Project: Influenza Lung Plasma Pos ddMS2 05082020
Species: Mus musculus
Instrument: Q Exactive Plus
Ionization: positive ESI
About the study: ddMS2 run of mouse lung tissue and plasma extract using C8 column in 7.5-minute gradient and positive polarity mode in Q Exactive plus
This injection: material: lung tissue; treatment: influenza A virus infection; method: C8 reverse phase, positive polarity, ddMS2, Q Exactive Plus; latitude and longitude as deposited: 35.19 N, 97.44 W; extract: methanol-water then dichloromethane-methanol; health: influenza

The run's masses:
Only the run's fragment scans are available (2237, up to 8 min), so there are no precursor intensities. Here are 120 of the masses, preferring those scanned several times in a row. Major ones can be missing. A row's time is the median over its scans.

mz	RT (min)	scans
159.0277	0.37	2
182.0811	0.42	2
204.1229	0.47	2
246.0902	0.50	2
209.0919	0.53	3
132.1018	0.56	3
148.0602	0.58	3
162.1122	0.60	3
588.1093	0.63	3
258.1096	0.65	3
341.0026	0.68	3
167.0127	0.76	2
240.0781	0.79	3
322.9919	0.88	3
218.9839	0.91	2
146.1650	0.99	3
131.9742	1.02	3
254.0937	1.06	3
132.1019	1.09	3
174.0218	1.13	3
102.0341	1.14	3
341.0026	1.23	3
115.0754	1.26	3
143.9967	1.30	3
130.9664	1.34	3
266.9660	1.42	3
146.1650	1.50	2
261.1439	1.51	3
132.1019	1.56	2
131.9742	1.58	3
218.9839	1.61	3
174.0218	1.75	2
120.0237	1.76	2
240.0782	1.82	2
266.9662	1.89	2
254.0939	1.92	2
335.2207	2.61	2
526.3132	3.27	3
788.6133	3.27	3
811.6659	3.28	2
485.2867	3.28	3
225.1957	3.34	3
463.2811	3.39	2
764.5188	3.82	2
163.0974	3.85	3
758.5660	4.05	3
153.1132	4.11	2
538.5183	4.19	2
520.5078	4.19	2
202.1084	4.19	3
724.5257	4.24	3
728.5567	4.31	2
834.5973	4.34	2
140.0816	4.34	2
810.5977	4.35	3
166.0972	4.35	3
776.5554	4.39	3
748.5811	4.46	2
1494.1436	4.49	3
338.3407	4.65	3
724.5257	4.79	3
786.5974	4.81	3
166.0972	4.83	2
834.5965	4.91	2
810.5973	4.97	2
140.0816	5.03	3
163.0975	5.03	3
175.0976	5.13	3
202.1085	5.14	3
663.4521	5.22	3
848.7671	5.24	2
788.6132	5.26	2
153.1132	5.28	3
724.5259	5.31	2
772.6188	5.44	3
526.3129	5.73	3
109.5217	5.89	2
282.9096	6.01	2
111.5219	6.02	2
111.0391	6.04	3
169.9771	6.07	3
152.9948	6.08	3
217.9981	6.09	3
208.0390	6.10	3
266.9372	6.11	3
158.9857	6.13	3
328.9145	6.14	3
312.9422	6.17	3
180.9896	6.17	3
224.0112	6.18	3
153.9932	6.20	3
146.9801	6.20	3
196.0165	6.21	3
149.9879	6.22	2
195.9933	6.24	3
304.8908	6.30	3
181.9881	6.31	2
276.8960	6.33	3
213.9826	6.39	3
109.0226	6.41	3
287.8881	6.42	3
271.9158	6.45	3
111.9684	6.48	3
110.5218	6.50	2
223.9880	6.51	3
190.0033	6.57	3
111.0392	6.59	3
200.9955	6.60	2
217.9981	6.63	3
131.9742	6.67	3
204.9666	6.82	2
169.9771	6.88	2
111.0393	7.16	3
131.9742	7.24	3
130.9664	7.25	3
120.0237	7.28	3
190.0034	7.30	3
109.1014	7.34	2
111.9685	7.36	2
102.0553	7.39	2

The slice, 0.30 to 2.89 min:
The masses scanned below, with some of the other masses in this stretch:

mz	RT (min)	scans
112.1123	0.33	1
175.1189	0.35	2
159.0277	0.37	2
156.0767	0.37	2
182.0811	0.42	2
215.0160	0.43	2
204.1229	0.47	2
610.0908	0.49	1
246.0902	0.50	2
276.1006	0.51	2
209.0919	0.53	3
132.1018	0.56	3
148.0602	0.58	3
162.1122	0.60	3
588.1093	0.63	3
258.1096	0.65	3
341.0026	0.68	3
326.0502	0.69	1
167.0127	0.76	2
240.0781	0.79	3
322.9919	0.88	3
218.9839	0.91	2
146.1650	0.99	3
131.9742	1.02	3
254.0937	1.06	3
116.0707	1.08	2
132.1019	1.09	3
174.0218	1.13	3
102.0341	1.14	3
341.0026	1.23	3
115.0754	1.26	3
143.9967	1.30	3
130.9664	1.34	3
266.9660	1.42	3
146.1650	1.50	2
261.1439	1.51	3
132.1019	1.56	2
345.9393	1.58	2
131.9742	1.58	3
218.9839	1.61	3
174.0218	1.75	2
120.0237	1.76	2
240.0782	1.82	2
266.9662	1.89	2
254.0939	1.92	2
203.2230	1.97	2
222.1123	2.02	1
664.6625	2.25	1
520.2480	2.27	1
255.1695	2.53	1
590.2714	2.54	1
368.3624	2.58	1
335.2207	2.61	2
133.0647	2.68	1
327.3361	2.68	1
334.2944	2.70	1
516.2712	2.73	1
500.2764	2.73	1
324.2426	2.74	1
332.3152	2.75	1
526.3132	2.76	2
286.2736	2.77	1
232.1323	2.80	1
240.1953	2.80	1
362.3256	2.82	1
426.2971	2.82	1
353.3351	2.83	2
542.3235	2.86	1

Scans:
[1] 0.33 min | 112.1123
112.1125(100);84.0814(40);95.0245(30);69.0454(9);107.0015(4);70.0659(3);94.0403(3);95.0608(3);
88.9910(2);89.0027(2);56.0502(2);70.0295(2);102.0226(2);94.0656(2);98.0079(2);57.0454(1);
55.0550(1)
Composition C7H14N+; not identified further.

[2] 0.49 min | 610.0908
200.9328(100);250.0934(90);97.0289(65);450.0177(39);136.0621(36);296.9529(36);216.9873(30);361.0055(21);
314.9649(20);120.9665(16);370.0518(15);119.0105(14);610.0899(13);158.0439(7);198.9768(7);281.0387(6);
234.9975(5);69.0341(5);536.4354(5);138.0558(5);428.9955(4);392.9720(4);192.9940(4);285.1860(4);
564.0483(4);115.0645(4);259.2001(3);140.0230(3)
Composition C17H27N5NaO14P2+; not identified further. Estimated probability 0.99. Likely class: Purine nucleotides.
Peaks: 610.0899 C17H27N5NaO14P2+ (precursor); 138.0558 C7H8NO2+; 136.0621 C5H6N5+; 119.0105 C5H4NaO2+; 97.0289 C5H5O2+; 69.0341 C4H5O+

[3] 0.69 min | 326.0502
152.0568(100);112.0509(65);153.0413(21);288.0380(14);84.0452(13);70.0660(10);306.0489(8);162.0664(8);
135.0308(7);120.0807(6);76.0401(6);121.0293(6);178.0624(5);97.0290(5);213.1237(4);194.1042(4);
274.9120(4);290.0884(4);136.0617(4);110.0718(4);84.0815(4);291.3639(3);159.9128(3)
Low-mass fragments fit 120.0807 C8H10N+, 112.0509 C4H6N3O+, 97.0290 C5H5O2+, 84.0452 C4H6NO+, 76.0401 C2H6NO2+, 70.0660 C4H8N+.

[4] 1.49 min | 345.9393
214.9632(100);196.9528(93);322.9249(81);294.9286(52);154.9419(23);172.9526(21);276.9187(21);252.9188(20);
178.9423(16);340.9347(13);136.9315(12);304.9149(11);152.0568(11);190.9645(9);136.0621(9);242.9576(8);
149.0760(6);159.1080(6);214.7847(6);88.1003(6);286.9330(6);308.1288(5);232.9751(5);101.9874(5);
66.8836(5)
Likely inorganic or metal-containing ion. Estimated probability 0.80.

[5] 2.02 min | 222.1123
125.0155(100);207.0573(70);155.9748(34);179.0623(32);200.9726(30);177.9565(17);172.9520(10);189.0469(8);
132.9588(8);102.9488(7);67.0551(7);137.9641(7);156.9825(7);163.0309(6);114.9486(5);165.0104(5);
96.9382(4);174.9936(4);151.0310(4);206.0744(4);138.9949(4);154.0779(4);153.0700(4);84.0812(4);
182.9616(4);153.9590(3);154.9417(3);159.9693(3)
Tentative composition C12H16NO3+. This spectrum alone may not be enough to confirm it. Some main peaks are unassigned, so the spectrum may be mixed.

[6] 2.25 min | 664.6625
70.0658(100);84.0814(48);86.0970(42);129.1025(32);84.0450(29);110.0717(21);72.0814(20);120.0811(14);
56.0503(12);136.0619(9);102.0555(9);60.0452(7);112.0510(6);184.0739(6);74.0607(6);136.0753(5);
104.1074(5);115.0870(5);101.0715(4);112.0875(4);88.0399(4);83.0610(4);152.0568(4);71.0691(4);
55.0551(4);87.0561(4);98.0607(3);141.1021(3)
Low-mass fragments fit 120.0811 C8H10N+, 112.0510 C4H6N3O+, 110.0717 C5H8N3+, 102.0555 C4H8NO2+, 86.0970 C5H12N+, 84.0814 C5H10N+, 84.0450 C4H6NO+, 74.0607 C3H8NO+, 72.0814 C4H10N+, 70.0658 C4H8N+, 60.0452 C2H6NO+, 56.0503 C3H6N+. Possible markers: 110.0717 (histidine immonium), 84.0814 (lysine or pipecolate immonium), 84.0450 (glutamate or glutamine fragment).

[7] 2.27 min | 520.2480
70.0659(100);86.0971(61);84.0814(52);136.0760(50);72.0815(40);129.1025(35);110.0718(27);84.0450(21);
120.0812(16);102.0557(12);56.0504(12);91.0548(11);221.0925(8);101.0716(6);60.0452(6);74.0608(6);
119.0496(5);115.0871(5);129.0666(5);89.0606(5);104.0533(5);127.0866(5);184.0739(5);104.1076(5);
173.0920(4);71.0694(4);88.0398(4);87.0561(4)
Low-mass fragments fit 129.0666 C5H9N2O2+, 120.0812 C8H10N+, 115.0871 C5H11N2O+, 110.0718 C5H8N3+, 102.0557 C4H8NO2+, 101.0716 C4H9N2O+, 91.0548 C7H7+, 89.0606 C4H9O2+, 86.0971 C5H12N+, 84.0814 C5H10N+, 84.0450 C4H6NO+, 74.0608 C3H8NO+, 72.0815 C4H10N+, 70.0659 C4H8N+, 60.0452 C2H6NO+, 56.0504 C3H6N+. Possible markers: 120.0812 (phenylalanine immonium), 110.0718 (histidine immonium), 84.0814 (lysine or pipecolate immonium). Tentative formulas, best first: C22H38N3O11+, score 0.18.

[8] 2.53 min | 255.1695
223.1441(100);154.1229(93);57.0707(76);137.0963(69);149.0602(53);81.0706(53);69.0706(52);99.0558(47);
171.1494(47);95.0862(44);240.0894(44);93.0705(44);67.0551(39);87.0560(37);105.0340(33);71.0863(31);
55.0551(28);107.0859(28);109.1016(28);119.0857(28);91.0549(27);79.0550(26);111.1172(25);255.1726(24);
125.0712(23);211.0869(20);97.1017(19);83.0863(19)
Mass differences fit CH4O to 223.1441. Tentative formulas, best first: C13H23N2O3+, score 0.59. Assuming C13H23N2O3+: fragment formulas: 223.1441 C12H19N2O2+, 171.1494 C9H19N2O+, 154.1229 C9H16NO+, 137.0963 C9H13O+, 125.0712 C6H9N2O+, 119.0857 C9H11+, 111.1172 C8H15+, 109.1016 C8H13+, 107.0859 C8H11+, 105.0340 C7H5O+, 99.0558 C4H7N2O+, 97.1017 C7H13+, 95.0862 C7H11+, 93.0705 C7H9+, 91.0549 C7H7+, 87.0560 C3H7N2O+, 83.0863 C6H11+, 81.0706 C6H9+, 79.0550 C6H7+, 71.0863 C5H11+, 69.0706 C5H9+, 67.0551 C5H7+, 57.0707 C4H9+, 55.0551 C4H7+.

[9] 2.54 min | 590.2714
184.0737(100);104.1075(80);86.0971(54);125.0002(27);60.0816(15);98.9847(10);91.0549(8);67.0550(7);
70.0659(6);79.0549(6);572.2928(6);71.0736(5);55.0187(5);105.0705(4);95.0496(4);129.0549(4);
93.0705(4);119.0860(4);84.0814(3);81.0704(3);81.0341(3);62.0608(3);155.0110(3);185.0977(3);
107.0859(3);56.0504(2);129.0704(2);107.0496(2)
Low-mass fragments fit 104.1075 C5H14NO+, 91.0549 C7H7+, 86.0971 C5H12N+, 79.0549 C6H7+, 70.0659 C4H8N+, 67.0550 C5H7+, 60.0816 C3H10N+. Possible markers: 104.1075 (choline). Tentative formulas, best first: C27H45NO11P+, score 0.24.

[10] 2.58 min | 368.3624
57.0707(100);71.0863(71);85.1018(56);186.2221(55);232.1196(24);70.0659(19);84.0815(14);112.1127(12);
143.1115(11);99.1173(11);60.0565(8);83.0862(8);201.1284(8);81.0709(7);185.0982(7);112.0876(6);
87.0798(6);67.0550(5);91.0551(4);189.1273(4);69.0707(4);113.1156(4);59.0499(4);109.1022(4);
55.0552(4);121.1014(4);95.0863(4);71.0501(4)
Low-mass fragments fit 112.1127 C7H14N+, 99.1173 C7H15+, 85.1018 C6H13+, 84.0815 C5H10N+, 83.0862 C6H11+, 81.0709 C6H9+, 71.0863 C5H11+, 70.0659 C4H8N+, 67.0550 C5H7+, 57.0707 C4H9+. Possible markers: 70.0659 (proline immonium). Tentative formulas, best first: C22H46N3O+, score 0.17.

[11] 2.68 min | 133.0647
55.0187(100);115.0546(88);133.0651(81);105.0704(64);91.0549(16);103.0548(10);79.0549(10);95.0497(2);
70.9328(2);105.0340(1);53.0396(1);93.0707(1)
Putatively cinnamaldehyde (C9H8O, [M+H]+): O=CC=Cc1ccccc1.
Peaks: 133.0651 C9H9O+ (precursor); 115.0546 C9H7+ loss of H2O; 105.0704 C8H9+ loss of CO; 105.0340 C7H5O+ loss of C2H4; 103.0548 C8H7+ loss of CH2O; 95.0497 C6H7O+ loss of C3H2; 91.0549 C7H7+ benzyl/tropylium; 79.0549 C6H7+ loss of C3H2O; 55.0187 C3H3O+ loss of C6H6

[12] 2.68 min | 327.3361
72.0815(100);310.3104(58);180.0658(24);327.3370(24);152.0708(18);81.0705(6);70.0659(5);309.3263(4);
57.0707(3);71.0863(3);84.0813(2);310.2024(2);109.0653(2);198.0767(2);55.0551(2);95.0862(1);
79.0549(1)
Ion C20H43N2O+, likely [M+H]+ of C20H42N2O; structure open. Estimated probability 0.97.
Peaks: 327.3370 C20H43N2O+ (precursor); 310.3104 C20H40NO+ loss of NH3; 81.0705 C6H9+; 72.0815 C4H10N+; 70.0659 C4H8N+

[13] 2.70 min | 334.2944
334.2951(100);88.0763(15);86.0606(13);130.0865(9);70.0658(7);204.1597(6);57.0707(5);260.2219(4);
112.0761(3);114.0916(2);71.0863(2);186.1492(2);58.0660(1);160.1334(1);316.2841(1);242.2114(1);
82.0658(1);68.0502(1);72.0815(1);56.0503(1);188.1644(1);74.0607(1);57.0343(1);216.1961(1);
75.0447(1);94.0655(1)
Composition C18H40NO4+; not identified further. Estimated probability 1.00.
Peaks: 334.2951 C18H40NO4+ (precursor); 260.2219 C14H30NO3+ loss of C4H10O; 216.1961 C12H26NO2+ loss of C6H14O2; 204.1597 C10H22NO3+ loss of C8H18O; 188.1644 C10H22NO2+ loss of C8H18O2; 160.1334 C8H18NO2+ loss of C10H22O2; 130.0865 C6H12NO2+; 114.0916 C6H12NO+; 112.0761 C6H10NO+; 88.0763 C4H10NO+; 86.0606 C4H8NO+; 82.0658 C5H8N+; 75.0447 C3H7O2+; 74.0607 C3H8NO+; 72.0815 C4H10N+; 71.0863 C5H11+; 70.0658 C4H8N+; 68.0502 C4H6N+; 58.0660 C3H8N+; 57.0707 C4H9+; 57.0343 C3H5O+; 56.0503 C3H6N+

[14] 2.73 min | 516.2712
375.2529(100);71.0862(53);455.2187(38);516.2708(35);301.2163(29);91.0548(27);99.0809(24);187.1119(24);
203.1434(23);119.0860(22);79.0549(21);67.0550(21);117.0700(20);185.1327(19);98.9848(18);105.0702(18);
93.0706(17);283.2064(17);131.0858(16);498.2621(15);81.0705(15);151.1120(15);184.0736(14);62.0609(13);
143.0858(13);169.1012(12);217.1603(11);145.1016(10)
Composition C25H43NO8P+; not identified further. Estimated probability 0.92.
Peaks: 516.2708 C25H43NO8P+ (precursor); 498.2621 C25H41NO7P+ loss of H2O; 375.2529 C23H35O4+ loss of C2H8NO4P; 301.2163 C20H29O2+; 283.2064 C20H27O+; 217.1603 C15H21O+; 203.1434 C14H19O+; 187.1119 C13H15O+; 185.1327 C14H17+; 184.0736 C5H15NO4P+; 169.1012 C13H13+; 151.1120 C10H15O+; 145.1016 C11H13+; 143.0858 C11H11+; 131.0858 C10H11+; 119.0860 C9H11+; 117.0700 C9H9+; 105.0702 C8H9+; 99.0809 C6H11O+; 98.9848 H4O4P+; 93.0706 C7H9+; 91.0548 C7H7+; 81.0705 C6H9+; 79.0549 C6H7+; 71.0862 C5H11+; 67.0550 C5H7+; 62.0609 C2H8NO+

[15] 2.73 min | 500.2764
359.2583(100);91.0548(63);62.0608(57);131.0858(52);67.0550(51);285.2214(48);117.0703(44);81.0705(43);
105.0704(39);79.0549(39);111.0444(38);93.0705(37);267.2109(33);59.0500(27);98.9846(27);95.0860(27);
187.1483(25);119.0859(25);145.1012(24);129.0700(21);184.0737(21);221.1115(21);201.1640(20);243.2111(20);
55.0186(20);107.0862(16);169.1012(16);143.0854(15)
Composition C25H43NO7P+; not identified further. Estimated probability 1.00.
Peaks: 359.2583 C23H35O3+ loss of C2H8NO4P; 285.2214 C20H29O+; 267.2109 C20H27+; 243.2111 C18H27+; 201.1640 C15H21+; 187.1483 C14H19+; 184.0737 C5H15NO4P+; 169.1012 C13H13+; 145.1012 C11H13+; 143.0854 C11H11+; 131.0858 C10H11+; 129.0700 C10H9+; 119.0859 C9H11+; 117.0703 C9H9+; 111.0444 C6H7O2+; 107.0862 C8H11+; 105.0704 C8H9+; 98.9846 H4O4P+; 95.0860 C7H11+; 93.0705 C7H9+; 91.0548 C7H7+; 81.0705 C6H9+; 79.0549 C6H7+; 67.0550 C5H7+; 62.0608 C2H8NO+; 59.0500 C3H7O+; 55.0186 C3H3O+

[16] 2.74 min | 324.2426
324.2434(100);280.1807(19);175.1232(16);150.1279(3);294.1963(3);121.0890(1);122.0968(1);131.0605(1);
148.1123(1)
Composition C21H30N3+; not identified further. Estimated probability 0.91.
Peaks: 324.2434 C21H30N3+ (precursor); 294.1963 C19H24N3+ loss of C2H6; 280.1807 C18H22N3+ loss of C3H8; 175.1232 C11H15N2+ loss of C10H15N; 150.1279 C10H16N+ loss of C11H14N2; 122.0968 C8H12N+

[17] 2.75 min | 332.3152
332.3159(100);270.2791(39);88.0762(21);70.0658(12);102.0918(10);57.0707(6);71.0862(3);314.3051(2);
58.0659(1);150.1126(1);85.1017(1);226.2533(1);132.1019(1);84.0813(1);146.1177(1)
Ion C19H42NO3+, likely [M+H]+ of C19H41NO3; structure open. Estimated probability 0.92.
Structure candidates for C19H41NO3 [M+H]+, most likely first: CCCCCCCCCCCCCN(CCO)CCOCCO (in silico) 20%; none of these 80%
Peaks: 332.3159 C19H42NO3+ (precursor); 314.3051 C19H40NO2+ loss of H2O; 270.2791 C17H36NO+ loss of C2H6O2; 102.0918 C5H12NO+; 88.0762 C4H10NO+; 71.0862 C5H11+; 70.0658 C4H8N+; 57.0707 C4H9+

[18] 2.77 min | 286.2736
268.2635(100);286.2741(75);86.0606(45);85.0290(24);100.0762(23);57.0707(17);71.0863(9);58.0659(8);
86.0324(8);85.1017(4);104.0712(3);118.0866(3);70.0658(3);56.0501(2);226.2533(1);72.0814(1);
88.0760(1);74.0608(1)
Ion C17H36NO2+, likely [M+H]+ of C17H35NO2; structure open. Estimated probability 0.89.
Peaks: 286.2741 C17H36NO2+ (precursor); 268.2635 C17H34NO+ loss of H2O; 100.0762 C5H10NO+ loss of C12H26O; 86.0606 C4H8NO+; 85.1017 C6H13+; 85.0290 C4H5O2+; 71.0863 C5H11+; 58.0659 C3H8N+; 57.0707 C4H9+

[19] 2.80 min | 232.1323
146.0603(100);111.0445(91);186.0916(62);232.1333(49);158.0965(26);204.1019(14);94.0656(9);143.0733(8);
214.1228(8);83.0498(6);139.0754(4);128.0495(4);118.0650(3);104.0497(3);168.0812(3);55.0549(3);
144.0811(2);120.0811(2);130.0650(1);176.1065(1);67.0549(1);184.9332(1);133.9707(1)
Ion C14H18NO2+, likely [M+H]+ of C14H17NO2; structure open. Estimated probability 0.72.
Peaks: 232.1333 C14H18NO2+ (precursor); 214.1228 C14H16NO+ loss of H2O; 204.1019 C12H14NO2+ loss of C2H4; 186.0916 C12H12NO+ loss of C2H6O; 158.0965 C11H12N+ loss of C3H6O2; 146.0603 C9H8NO+ loss of C5H10O; 111.0445 C6H7O2+ loss of C8H11N; 94.0656 C6H8N+ loss of C8H10O2; 83.0498 C5H7O+ loss of C9H11NO

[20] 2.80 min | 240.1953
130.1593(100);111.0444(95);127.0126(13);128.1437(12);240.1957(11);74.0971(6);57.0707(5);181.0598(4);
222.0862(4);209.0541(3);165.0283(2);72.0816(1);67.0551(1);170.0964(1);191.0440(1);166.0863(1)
Ion C14H26NO2+, likely [M+H]+ of C14H25NO2; structure open. Estimated probability 0.83.
Structure candidates for C14H25NO2 [M+H]+, most likely first: [5-[(dibutylamino)methyl]furan-2-yl]methanol, CCCCN(CCCC)Cc1ccc(CO)o1 11%; none of these 89%
Peaks: 240.1957 C14H26NO2+ (precursor); 130.1593 C8H20N+ loss of C6H6O2; 128.1437 C8H18N+ loss of C6H8O2; 111.0444 C6H7O2+ loss of C8H19N; 74.0971 C4H12N+ loss of C10H14O2; 57.0707 C4H9+ loss of C10H17NO2

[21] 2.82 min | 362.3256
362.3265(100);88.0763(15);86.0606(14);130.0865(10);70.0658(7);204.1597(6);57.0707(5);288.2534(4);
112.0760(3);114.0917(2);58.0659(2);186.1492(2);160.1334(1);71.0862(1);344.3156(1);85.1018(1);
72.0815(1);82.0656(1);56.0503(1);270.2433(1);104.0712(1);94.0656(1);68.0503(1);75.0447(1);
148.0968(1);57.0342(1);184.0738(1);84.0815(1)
Composition C20H44NO4+; not identified further. Estimated probability 0.99.
Peaks: 362.3265 C20H44NO4+ (precursor); 344.3156 C20H42NO3+ loss of H2O; 288.2534 C16H34NO3+ loss of C4H10O; 204.1597 C10H22NO3+ loss of C10H22O; 186.1492 C10H20NO2+; 160.1334 C8H18NO2+; 148.0968 C6H14NO3+; 130.0865 C6H12NO2+; 114.0917 C6H12NO+; 112.0760 C6H10NO+; 104.0712 C4H10NO2+; 94.0656 C6H8N+; 88.0763 C4H10NO+; 86.0606 C4H8NO+; 85.1018 C6H13+; 84.0815 C5H10N+; 82.0656 C5H8N+; 75.0447 C3H7O2+; 72.0815 C4H10N+; 71.0862 C5H11+; 70.0658 C4H8N+; 68.0503 C4H6N+; 58.0659 C3H8N+; 57.0707 C4H9+; 57.0342 C3H5O+; 56.0503 C3H6N+

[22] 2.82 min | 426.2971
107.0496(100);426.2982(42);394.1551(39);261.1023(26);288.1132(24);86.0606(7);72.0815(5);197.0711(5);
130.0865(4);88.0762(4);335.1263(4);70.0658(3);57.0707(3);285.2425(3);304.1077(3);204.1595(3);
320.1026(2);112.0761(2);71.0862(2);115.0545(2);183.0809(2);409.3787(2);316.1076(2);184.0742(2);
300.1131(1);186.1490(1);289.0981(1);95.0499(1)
Low-mass fragments fit 107.0496 C7H7O+, 86.0606 C4H8NO+.

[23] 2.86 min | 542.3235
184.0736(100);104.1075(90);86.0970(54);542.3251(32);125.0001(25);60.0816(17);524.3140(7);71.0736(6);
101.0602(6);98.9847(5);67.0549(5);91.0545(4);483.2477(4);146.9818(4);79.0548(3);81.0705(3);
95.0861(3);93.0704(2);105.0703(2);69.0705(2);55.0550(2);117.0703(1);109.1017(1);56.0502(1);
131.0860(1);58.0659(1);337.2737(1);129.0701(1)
Composition C28H49NO7P+; not identified further. Estimated probability 1.00. Likely class: Glycerophospholipids.
Peaks: 542.3251 C28H49NO7P+ (precursor); 524.3140 C28H47NO6P+ loss of H2O; 184.0736 C5H15NO4P+; 125.0001 C2H6O4P+; 104.1075 C5H14NO+; 101.0602 C5H9O2+; 98.9847 H4O4P+; 91.0545 C7H7+; 86.0970 C5H12N+; 67.0549 C5H7+; 60.0816 C3H10N+

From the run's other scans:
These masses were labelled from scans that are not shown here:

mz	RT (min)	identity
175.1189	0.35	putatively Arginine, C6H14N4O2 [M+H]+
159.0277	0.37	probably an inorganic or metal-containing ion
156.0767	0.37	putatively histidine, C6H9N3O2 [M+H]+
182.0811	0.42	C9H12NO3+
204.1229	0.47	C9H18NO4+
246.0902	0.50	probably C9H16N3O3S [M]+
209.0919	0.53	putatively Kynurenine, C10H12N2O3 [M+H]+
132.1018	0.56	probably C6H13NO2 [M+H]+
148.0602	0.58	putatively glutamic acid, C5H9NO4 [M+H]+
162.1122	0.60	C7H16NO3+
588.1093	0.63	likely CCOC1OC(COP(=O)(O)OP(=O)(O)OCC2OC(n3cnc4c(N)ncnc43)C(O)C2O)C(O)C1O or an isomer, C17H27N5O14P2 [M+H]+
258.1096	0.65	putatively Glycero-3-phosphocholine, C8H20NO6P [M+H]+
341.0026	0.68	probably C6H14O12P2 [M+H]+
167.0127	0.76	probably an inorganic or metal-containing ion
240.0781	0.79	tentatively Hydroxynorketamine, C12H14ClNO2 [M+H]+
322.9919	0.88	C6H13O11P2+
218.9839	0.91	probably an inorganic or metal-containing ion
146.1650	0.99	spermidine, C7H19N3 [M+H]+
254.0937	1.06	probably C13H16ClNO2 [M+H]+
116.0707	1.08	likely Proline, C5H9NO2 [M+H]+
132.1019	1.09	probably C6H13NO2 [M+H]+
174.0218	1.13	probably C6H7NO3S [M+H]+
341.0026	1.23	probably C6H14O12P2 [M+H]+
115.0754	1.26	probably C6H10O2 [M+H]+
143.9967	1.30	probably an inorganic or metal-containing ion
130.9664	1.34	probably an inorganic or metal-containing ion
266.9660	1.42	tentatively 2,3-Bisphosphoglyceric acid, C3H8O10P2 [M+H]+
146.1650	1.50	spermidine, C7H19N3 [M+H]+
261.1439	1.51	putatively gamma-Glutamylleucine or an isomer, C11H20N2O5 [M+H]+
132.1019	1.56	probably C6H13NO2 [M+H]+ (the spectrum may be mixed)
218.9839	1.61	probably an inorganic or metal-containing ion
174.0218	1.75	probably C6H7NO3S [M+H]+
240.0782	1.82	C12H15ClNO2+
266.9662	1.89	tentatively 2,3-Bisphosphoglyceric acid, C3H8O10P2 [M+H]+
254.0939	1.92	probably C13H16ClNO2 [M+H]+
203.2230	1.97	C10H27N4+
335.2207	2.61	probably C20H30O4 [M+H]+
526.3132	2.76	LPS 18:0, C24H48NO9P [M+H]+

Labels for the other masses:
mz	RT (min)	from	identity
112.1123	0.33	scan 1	probably C7H14N+
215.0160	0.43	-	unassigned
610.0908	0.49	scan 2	C17H27N5NaO14P2+
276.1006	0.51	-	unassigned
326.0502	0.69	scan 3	unassigned
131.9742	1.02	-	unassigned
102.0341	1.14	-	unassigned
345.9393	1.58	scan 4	probably an inorganic or metal-containing ion
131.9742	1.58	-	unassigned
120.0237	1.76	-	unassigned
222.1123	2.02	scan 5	tentatively C12H16NO3+ (the spectrum may be mixed)
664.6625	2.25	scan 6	unassigned
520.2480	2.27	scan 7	unassigned
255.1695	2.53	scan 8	unassigned
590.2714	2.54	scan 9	unassigned
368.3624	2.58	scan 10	unassigned
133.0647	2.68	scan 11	putatively cinnamaldehyde, C9H8O [M+H]+
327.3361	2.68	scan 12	probably C20H42N2O [M+H]+
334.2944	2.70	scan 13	C18H40NO4+
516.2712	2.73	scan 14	C25H43NO8P+
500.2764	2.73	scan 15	C25H43NO7P+
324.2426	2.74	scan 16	C21H30N3+
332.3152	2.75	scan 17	probably C19H41NO3 [M+H]+
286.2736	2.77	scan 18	probably C17H35NO2 [M+H]+
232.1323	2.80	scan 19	probably C14H17NO2 [M+H]+
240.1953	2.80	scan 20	probably C14H25NO2 [M+H]+
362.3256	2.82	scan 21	C20H44NO4+
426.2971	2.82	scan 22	unassigned
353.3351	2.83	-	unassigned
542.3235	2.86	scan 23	C28H49NO7P+